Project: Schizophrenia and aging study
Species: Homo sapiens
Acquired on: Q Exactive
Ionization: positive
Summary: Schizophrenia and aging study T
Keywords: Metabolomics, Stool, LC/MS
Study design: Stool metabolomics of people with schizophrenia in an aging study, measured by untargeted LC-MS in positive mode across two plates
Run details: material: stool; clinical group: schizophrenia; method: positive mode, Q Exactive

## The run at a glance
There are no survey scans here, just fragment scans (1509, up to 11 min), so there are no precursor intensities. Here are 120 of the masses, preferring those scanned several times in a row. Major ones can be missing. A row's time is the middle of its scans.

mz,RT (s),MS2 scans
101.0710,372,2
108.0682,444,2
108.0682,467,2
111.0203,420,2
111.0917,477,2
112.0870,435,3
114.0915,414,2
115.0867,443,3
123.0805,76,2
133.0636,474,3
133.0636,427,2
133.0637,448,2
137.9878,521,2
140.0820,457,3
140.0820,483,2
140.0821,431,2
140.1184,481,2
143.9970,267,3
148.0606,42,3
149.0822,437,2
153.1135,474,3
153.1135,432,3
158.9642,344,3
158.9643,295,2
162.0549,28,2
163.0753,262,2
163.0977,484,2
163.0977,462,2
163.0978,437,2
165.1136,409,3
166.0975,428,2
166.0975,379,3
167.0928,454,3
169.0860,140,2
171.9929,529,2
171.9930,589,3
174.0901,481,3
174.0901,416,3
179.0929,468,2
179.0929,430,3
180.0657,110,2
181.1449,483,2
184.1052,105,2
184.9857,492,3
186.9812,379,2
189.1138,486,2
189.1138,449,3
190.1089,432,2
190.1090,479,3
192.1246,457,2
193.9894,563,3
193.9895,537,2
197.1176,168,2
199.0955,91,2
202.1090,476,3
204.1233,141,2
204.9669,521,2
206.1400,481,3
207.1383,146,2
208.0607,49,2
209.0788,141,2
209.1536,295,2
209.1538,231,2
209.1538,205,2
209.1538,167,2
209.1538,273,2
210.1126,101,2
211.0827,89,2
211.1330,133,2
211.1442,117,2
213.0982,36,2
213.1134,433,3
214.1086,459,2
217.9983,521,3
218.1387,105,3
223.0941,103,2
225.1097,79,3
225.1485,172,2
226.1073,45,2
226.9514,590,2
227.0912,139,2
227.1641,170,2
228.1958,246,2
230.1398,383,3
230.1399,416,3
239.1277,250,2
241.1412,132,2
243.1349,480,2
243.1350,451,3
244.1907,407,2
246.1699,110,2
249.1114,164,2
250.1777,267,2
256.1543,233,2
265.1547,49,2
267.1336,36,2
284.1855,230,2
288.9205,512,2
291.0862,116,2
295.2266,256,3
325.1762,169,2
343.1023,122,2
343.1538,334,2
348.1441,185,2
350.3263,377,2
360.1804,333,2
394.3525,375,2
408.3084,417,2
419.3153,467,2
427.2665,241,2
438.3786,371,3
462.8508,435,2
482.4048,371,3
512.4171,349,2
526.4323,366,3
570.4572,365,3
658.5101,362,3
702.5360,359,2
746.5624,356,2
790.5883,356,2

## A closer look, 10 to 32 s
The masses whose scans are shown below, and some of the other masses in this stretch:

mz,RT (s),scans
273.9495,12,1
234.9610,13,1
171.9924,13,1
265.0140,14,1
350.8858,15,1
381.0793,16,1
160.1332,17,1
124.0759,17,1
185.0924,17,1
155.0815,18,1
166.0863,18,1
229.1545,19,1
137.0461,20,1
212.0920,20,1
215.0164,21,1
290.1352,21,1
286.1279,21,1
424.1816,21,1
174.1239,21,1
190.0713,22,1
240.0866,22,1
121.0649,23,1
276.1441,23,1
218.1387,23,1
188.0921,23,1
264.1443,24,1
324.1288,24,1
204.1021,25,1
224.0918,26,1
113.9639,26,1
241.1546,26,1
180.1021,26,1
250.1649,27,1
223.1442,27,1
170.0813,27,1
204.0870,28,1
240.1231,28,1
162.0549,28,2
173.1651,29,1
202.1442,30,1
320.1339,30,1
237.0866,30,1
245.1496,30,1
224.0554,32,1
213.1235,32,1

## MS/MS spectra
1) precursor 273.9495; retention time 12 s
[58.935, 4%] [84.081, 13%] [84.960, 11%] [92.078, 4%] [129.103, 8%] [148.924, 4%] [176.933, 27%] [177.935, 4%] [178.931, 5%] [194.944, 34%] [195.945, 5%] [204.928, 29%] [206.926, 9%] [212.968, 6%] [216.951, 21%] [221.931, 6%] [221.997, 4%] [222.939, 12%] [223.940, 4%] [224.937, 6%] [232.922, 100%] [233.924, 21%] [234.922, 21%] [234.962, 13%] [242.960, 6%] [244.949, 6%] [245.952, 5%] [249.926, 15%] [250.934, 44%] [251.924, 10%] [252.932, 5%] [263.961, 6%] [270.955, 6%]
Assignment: Likely inorganic or metal-containing ion.

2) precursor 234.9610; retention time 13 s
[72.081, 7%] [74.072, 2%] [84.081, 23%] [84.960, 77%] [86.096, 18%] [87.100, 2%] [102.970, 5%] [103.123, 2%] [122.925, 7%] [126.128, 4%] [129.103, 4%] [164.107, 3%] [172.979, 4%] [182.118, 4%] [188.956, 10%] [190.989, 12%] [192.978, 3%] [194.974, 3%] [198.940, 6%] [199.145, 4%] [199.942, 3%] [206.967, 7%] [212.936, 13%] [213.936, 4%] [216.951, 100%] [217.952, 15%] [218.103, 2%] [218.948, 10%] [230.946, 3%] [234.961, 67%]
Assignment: Likely inorganic or metal-containing ion. A better scan would help confirm this.

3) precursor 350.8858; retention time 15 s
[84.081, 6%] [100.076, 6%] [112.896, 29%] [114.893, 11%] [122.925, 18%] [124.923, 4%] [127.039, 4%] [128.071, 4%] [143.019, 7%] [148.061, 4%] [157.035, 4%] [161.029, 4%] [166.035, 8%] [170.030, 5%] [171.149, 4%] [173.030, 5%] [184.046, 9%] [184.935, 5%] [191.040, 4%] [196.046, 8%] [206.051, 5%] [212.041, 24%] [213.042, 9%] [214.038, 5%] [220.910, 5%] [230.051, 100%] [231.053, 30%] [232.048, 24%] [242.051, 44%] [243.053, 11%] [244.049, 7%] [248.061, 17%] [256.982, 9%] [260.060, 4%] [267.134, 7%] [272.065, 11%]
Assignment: Likely inorganic or metal-containing ion. A better scan would help confirm this.

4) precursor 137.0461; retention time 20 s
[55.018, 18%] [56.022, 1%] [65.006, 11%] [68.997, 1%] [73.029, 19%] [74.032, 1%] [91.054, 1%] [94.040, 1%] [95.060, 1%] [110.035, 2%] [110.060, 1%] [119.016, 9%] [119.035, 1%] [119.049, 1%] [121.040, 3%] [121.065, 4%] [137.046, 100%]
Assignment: C5H5N4O+; most likely C5H4N4O as [M+H]+. No structure assigned.

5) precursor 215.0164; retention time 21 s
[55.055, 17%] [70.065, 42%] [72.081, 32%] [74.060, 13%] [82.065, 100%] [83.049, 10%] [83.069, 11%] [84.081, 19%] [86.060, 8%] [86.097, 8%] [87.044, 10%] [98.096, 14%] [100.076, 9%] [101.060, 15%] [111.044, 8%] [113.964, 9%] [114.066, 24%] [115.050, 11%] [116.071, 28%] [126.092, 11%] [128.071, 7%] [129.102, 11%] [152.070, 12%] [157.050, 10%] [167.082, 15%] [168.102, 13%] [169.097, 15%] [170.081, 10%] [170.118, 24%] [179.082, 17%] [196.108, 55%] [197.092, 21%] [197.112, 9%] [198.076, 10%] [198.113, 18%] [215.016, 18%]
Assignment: By mass alone: 87.044 C4H7O2+.

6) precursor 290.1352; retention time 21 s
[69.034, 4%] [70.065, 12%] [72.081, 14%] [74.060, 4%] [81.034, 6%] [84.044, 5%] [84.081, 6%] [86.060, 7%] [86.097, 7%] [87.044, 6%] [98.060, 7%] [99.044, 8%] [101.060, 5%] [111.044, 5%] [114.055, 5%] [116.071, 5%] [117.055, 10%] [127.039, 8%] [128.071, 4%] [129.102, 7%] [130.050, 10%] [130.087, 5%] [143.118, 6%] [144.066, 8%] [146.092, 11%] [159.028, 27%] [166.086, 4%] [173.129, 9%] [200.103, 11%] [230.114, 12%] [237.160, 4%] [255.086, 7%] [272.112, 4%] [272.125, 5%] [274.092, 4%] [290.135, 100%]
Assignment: Tentative composition C11H20N3O6+. A better scan would help confirm this.
Annotated peaks:
- 69.034 C4H5O+
- 70.065 C4H8N+
- 72.081 C4H10N+
- 74.060 C3H8NO+
- 81.034 C5H5O+
- 84.044 C4H6NO+
- 84.081 C5H10N+
- 86.060 C4H8NO+
- 86.097 C5H12N+
- 87.044 C4H7O2+
- 98.060 C5H8NO+
- 99.044 C5H7O2+
- 101.060 C5H9O2+
- 111.044 C6H7O2+
- 114.055 C5H8NO2+
- 116.071 C5H10NO2+
- 117.055 C5H9O3+
- 127.039 C6H7O3+
- 128.071 C6H10NO2+
- 129.102 C6H13N2O+
- 130.050 C5H8NO3+
- 130.087 C6H12NO2+
- 143.118 C7H15N2O+
- 144.066 C6H10NO3+
- 146.092 C5H12N3O2+
- 159.028 C4H5N3O4+•
- 166.086 C9H12NO2+
- 173.129 C8H17N2O2+
- 200.103 C8H14N3O3+
- 230.114 C9H16N3O4+
- 272.125 C11H18N3O5+
- 290.135 precursor

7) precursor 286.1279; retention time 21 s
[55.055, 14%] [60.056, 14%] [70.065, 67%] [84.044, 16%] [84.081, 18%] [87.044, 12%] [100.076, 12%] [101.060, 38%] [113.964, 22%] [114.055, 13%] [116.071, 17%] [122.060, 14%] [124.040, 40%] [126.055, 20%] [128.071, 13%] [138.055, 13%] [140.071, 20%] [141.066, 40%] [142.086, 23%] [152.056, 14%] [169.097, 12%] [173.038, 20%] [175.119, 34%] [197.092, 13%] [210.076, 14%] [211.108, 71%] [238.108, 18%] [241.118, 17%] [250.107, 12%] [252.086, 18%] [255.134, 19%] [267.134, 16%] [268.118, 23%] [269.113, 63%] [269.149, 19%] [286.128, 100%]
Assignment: Mass differences fit H2O to 268.118, 2 H2O to 250.107, C6H10O4 to 140.071. By mass alone: 169.097 C8H13N2O2+, 142.086 C7H12NO2+, 141.066 C6H9N2O2+, 140.071 C7H10NO2+, 138.055 C7H8NO2+, 128.071 C6H10NO2+, 126.055 C6H8NO2+, 124.040 C6H6NO2+, 122.060 C7H8NO+, 116.071 C5H10NO2+, 114.055 C5H8NO2+, 101.060 C5H9O2+, 100.076 C5H10NO+, 87.044 C4H7O2+, 84.081 C5H10N+, 84.044 C4H6NO+, 70.065 C4H8N+, 55.055 C4H7+. Often a marker: 84.081 (lysine or pipecolate immonium), 84.044 (glutamate or glutamine fragment), 70.065 (proline immonium); isomers are possible.

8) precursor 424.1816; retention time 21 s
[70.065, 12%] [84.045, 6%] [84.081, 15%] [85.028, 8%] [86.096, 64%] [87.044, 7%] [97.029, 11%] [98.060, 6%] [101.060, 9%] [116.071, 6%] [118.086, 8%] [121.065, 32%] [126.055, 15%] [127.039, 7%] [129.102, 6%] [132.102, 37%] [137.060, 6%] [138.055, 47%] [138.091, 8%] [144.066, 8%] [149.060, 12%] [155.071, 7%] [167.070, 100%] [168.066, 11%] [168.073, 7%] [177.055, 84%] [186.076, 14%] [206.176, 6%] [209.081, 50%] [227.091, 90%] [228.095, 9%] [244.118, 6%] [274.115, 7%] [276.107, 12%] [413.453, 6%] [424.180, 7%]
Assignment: Tentative composition C17H30NO11+. Another ion of the same compound would help confirm this.
Annotated peaks:
- 85.028 C4H5O2+
- 87.044 C4H7O2+
- 97.029 C5H5O2+
- 101.060 C5H9O2+
- 121.065 C8H9O+
- 127.039 C6H7O3+
- 137.060 C8H9O2+
- 149.060 C9H9O2+
- 155.071 C8H11O3+
- 167.070 C9H11O3+
- 168.066 C8H10NO3+
- 177.055 C10H9O3+
- 186.076 C8H12NO4+
- 206.176 C10H24NO3+
- 209.081 C11H13O4+
- 227.091 C11H15O5+
- 244.118 C11H18NO5+
- 276.107 C11H18NO7+
- 424.180 precursor

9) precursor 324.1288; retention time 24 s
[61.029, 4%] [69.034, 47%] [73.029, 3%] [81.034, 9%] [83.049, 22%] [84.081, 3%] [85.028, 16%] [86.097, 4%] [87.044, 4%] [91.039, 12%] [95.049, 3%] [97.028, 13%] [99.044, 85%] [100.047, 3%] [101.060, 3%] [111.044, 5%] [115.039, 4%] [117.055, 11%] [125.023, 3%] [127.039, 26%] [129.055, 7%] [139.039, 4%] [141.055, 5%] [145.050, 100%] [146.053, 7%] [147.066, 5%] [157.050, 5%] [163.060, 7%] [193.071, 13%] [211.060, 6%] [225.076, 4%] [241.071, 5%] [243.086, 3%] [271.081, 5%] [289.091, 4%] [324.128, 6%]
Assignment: C12H22NO9+; most likely C12H18O9 as [M+NH4]+. No structure assigned.
Annotated peaks:
- 69.034 C4H5O+
- 81.034 C5H5O+
- 83.049 C5H7O+
- 85.028 C4H5O2+
- 87.044 C4H7O2+
- 91.039 C3H7O3+
- 97.028 C5H5O2+
- 99.044 C5H7O2+
- 111.044 C6H7O2+
- 115.039 C5H7O3+
- 117.055 C5H9O3+
- 127.039 C6H7O3+
- 129.055 C6H9O3+
- 139.039 C7H7O3+
- 141.055 C7H9O3+
- 145.050 C6H9O4+
- 147.066 C6H11O4+
- 157.050 C7H9O4+
- 163.060 C6H11O5+
- 193.071 C7H13O6+
- 211.060 C10H11O5+
- 241.071 C11H13O6+
- 271.081 C12H15O7+
- 324.128 precursor

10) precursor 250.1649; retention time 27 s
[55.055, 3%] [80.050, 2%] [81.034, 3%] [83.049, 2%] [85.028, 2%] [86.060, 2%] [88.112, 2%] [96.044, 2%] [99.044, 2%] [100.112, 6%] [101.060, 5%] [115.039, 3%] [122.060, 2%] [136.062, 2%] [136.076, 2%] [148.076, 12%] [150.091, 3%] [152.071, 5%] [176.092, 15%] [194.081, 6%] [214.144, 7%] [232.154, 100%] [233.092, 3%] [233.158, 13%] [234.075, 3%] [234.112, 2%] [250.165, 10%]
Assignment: C11H24NO5+; most likely C11H23NO5 as [M+H]+. No structure assigned. Likely class: Organooxygen compounds.
Annotated peaks:
- 100.112 C6H14N+
- 101.060 C5H9O2+
- 148.076 C9H10NO+
- 152.071 C8H10NO2+
- 176.092 C7H14NO4+
- 214.144 C11H20NO3+
- 232.154 C11H22NO4+
- 250.165 precursor
Candidates for C11H23NO5 [M+H]+, with the chance of each:
- 3-[butyl(methyl)amino]-6-(hydroxymethyl)oxane-2,4,5-triol, CCCCN(C)C1C(O)OC(CO)C(O)C1O (24%)
- 3,4,5,6-tetrahydroxy-2-(pentylamino)hexanal, CCCCCNC(C=O)C(O)C(O)C(O)CO (11%)
- CCC(C)N(C)C1C(O)OC(CO)C(O)C1O (4%)
- not listed (61%)

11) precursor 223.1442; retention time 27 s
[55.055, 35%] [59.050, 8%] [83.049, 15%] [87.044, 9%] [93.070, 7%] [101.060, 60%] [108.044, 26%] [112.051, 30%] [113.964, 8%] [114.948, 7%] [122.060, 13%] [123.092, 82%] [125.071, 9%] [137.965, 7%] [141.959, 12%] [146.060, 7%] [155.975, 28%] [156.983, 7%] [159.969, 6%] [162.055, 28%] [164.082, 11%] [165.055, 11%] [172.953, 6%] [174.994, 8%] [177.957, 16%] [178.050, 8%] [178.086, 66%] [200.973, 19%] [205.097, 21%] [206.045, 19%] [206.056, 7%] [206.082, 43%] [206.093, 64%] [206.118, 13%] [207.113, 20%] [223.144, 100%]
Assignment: Ion formula C12H19N2O2+; adduct and structure open.
Annotated peaks:
- 55.055 C4H7+
- 59.050 C3H7O+
- 83.049 C5H7O+
- 87.044 C4H7O2+
- 93.070 C7H9+
- 101.060 C5H9O2+
- 108.044 C6H6NO+
- 122.060 C7H8NO+
- 123.092 C7H11N2+
- 125.071 C6H9N2O+
- 146.060 C9H8NO+
- 178.086 C10H12NO2+
- 206.118 C12H16NO2+
- 207.113 C11H15N2O2+
- 223.144 precursor

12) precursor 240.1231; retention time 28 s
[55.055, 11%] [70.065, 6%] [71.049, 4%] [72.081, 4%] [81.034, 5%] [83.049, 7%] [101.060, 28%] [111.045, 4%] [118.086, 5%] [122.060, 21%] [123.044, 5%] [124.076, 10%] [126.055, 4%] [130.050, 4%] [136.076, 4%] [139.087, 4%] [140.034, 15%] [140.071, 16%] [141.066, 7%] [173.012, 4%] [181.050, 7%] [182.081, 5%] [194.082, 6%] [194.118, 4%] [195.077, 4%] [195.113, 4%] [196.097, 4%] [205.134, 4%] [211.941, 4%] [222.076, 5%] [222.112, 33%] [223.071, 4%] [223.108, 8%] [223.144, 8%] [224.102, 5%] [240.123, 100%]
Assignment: Ion formula C12H18NO4+; adduct and structure open.
Annotated peaks:
- 55.055 C4H7+
- 70.065 C4H8N+
- 71.049 C4H7O+
- 72.081 C4H10N+
- 81.034 C5H5O+
- 83.049 C5H7O+
- 101.060 C5H9O2+
- 111.045 C6H7O2+
- 118.086 C5H12NO2+
- 122.060 C7H8NO+
- 123.044 C7H7O2+
- 124.076 C7H10NO+
- 126.055 C6H8NO2+
- 130.050 C5H8NO3+
- 136.076 C8H10NO+
- 140.034 C6H6NO3+
- 140.071 C7H10NO2+
- 181.050 C9H9O4+
- 182.081 C9H12NO3+
- 194.082 C10H12NO3+
- 194.118 C11H16NO2+
- 196.097 C10H14NO3+
- 222.112 C12H16NO3+
- 240.123 precursor

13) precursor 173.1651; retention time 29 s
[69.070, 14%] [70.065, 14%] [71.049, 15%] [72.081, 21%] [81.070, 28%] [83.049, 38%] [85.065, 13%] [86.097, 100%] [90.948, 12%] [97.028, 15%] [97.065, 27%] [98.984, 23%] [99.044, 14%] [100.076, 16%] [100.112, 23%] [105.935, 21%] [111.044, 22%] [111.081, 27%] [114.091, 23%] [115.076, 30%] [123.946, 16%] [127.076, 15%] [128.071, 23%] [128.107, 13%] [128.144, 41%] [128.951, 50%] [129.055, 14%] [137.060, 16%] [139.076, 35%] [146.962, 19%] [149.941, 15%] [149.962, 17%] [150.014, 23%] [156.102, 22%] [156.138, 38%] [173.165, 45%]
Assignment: C9H21N2O+; most likely C9H20N2O as [M+H]+. No structure assigned. Much of the strong signal is not assigned to this ion.

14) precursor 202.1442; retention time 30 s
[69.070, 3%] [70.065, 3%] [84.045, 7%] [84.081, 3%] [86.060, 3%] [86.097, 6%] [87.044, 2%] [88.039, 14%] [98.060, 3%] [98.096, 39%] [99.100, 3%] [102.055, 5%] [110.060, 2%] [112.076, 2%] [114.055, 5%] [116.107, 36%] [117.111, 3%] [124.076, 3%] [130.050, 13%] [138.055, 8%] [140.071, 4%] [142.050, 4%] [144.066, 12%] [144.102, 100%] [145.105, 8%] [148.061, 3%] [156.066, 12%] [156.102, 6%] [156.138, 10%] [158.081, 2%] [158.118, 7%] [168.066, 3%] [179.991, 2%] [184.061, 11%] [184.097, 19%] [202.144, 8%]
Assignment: C10H20NO3+; most likely C10H19NO3 as [M+H]+. No structure assigned. Likely class: Carboxylic acids and derivatives.
Annotated peaks:
- 84.045 C4H6NO+
- 86.097 C5H12N+
- 88.039 C3H6NO2+
- 98.096 C6H12N+
- 102.055 C4H8NO2+
- 114.055 C5H8NO2+
- 116.107 C6H14NO+
- 130.050 C5H8NO3+
- 144.066 C6H10NO3+
- 144.102 C7H14NO2+
- 156.102 C8H14NO2+
- 156.138 C9H18NO+
- 158.118 C8H16NO2+
- 202.144 precursor
Candidates for C10H19NO3 [M+H]+, with the chance of each:
- CCC(C)C(NCCC(C)=O)C(=O)O (in silico) (5%)
- CC(=O)CC(C)NC(C(=O)O)C(C)C (5%)
- CC(=O)CCNC(CC(C)C)C(=O)O (in silico) (4%)
- not listed (86%)

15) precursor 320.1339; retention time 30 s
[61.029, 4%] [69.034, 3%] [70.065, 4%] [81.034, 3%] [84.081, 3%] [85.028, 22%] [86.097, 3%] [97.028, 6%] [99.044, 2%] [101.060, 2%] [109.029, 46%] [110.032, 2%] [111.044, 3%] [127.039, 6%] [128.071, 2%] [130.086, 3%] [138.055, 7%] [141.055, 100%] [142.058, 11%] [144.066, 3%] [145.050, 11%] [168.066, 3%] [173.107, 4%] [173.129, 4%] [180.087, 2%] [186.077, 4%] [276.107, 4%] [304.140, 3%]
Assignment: Ion formula C13H22NO8+; adduct and structure open. Likely class: Organooxygen compounds.
Annotated peaks:
- 85.028 C4H5O2+
- 97.028 C5H5O2+
- 109.029 C6H5O2+
- 127.039 C6H7O3+
- 141.055 C7H9O3+
- 145.050 C6H9O4+

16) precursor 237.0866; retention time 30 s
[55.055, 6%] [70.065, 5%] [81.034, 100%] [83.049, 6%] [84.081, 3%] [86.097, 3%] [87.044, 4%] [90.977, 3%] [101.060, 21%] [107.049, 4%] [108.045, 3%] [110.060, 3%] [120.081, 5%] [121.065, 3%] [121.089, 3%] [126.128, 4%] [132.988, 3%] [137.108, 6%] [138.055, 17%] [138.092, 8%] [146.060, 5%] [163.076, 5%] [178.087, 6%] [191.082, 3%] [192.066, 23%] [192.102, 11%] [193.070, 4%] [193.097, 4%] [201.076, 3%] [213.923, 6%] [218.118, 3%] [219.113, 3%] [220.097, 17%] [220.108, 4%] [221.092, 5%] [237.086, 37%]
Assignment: Tentative composition C11H13N2O4+.
Annotated peaks:
- 55.055 C4H7+
- 70.065 C4H8N+
- 81.034 C5H5O+
- 83.049 C5H7O+
- 87.044 C4H7O2+
- 101.060 C5H9O2+
- 120.081 C8H10N+
- 137.108 C8H13N2+
- 138.055 C7H8NO2+
- 138.092 C8H12NO+
- 146.060 C9H8NO+
- 163.076 C10H11O2+
- 178.087 C10H12NO2+
- 192.066 C10H10NO3+
- 237.086 precursor

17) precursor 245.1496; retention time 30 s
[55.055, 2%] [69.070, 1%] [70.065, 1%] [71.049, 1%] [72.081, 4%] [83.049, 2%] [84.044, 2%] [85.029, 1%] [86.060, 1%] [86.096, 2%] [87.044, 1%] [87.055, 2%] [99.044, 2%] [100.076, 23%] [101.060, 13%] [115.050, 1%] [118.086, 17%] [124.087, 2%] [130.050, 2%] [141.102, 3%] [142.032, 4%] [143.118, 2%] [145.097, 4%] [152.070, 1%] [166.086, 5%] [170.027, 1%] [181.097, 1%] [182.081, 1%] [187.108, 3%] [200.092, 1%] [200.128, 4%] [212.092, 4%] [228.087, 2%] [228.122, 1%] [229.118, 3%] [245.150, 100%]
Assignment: Ion formula C11H21N2O4+; adduct and structure open.
Annotated peaks:
- 55.055 C4H7+
- 69.070 C5H9+
- 70.065 C4H8N+
- 71.049 C4H7O+
- 72.081 C4H10N+
- 83.049 C5H7O+
- 84.044 C4H6NO+
- 85.029 C4H5O2+
- 86.060 C4H8NO+
- 86.096 C5H12N+
- 87.044 C4H7O2+
- 87.055 C3H7N2O+
- 99.044 C5H7O2+
- 100.076 C5H10NO+
- 101.060 C5H9O2+
- 115.050 C4H7N2O2+
- 118.086 C5H12NO2+
- 130.050 C5H8NO3+
- 141.102 C7H13N2O+
- 143.118 C7H15N2O+
- 145.097 C6H13N2O2+
- 152.070 C8H10NO2+
- 166.086 C9H12NO2+
- 181.097 C9H13N2O2+
- 182.081 C9H12NO3+
- 187.108 C8H15N2O3+
- 200.092 C9H14NO4+
- 200.128 C10H18NO3+
- 228.122 C11H18NO4+
- 229.118 C10H17N2O4+
- 245.150 precursor

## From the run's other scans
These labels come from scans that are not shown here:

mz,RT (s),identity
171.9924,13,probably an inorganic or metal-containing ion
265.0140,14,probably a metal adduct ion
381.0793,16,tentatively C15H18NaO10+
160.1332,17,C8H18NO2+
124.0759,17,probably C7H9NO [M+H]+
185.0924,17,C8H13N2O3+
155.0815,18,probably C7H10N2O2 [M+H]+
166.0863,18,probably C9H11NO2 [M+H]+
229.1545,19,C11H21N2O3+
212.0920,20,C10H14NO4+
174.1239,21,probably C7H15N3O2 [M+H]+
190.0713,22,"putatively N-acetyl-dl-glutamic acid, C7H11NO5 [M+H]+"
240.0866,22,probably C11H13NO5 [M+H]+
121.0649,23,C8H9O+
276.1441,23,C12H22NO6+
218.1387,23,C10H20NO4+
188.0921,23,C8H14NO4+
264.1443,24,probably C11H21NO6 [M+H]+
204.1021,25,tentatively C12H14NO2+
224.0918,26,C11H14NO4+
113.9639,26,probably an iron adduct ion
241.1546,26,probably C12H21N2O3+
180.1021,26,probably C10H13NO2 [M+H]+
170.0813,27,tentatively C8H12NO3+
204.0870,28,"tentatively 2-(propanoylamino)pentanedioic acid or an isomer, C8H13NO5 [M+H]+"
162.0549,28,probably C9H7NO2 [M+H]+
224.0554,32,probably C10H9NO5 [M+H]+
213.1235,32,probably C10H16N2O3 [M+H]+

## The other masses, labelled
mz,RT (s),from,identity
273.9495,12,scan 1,probably an inorganic or metal-containing ion
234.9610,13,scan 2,probably an inorganic or metal-containing ion
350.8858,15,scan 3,probably an inorganic or metal-containing ion
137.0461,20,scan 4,probably C5H4N4O [M+H]+
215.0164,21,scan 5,unlabelled
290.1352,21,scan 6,tentatively C11H20N3O6+
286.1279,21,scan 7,unlabelled
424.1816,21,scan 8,tentatively C17H30NO11+
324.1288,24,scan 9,probably C12H18O9 [M+NH4]+
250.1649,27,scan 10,probably C11H23NO5 [M+H]+
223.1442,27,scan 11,C12H19N2O2+
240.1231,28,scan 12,C12H18NO4+
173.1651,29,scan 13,probably C9H20N2O [M+H]+ (the spectrum may be mixed)
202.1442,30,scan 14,probably C10H19NO3 [M+H]+
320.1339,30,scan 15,C13H22NO8+
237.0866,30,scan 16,tentatively C11H13N2O4+
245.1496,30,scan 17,C11H21N2O4+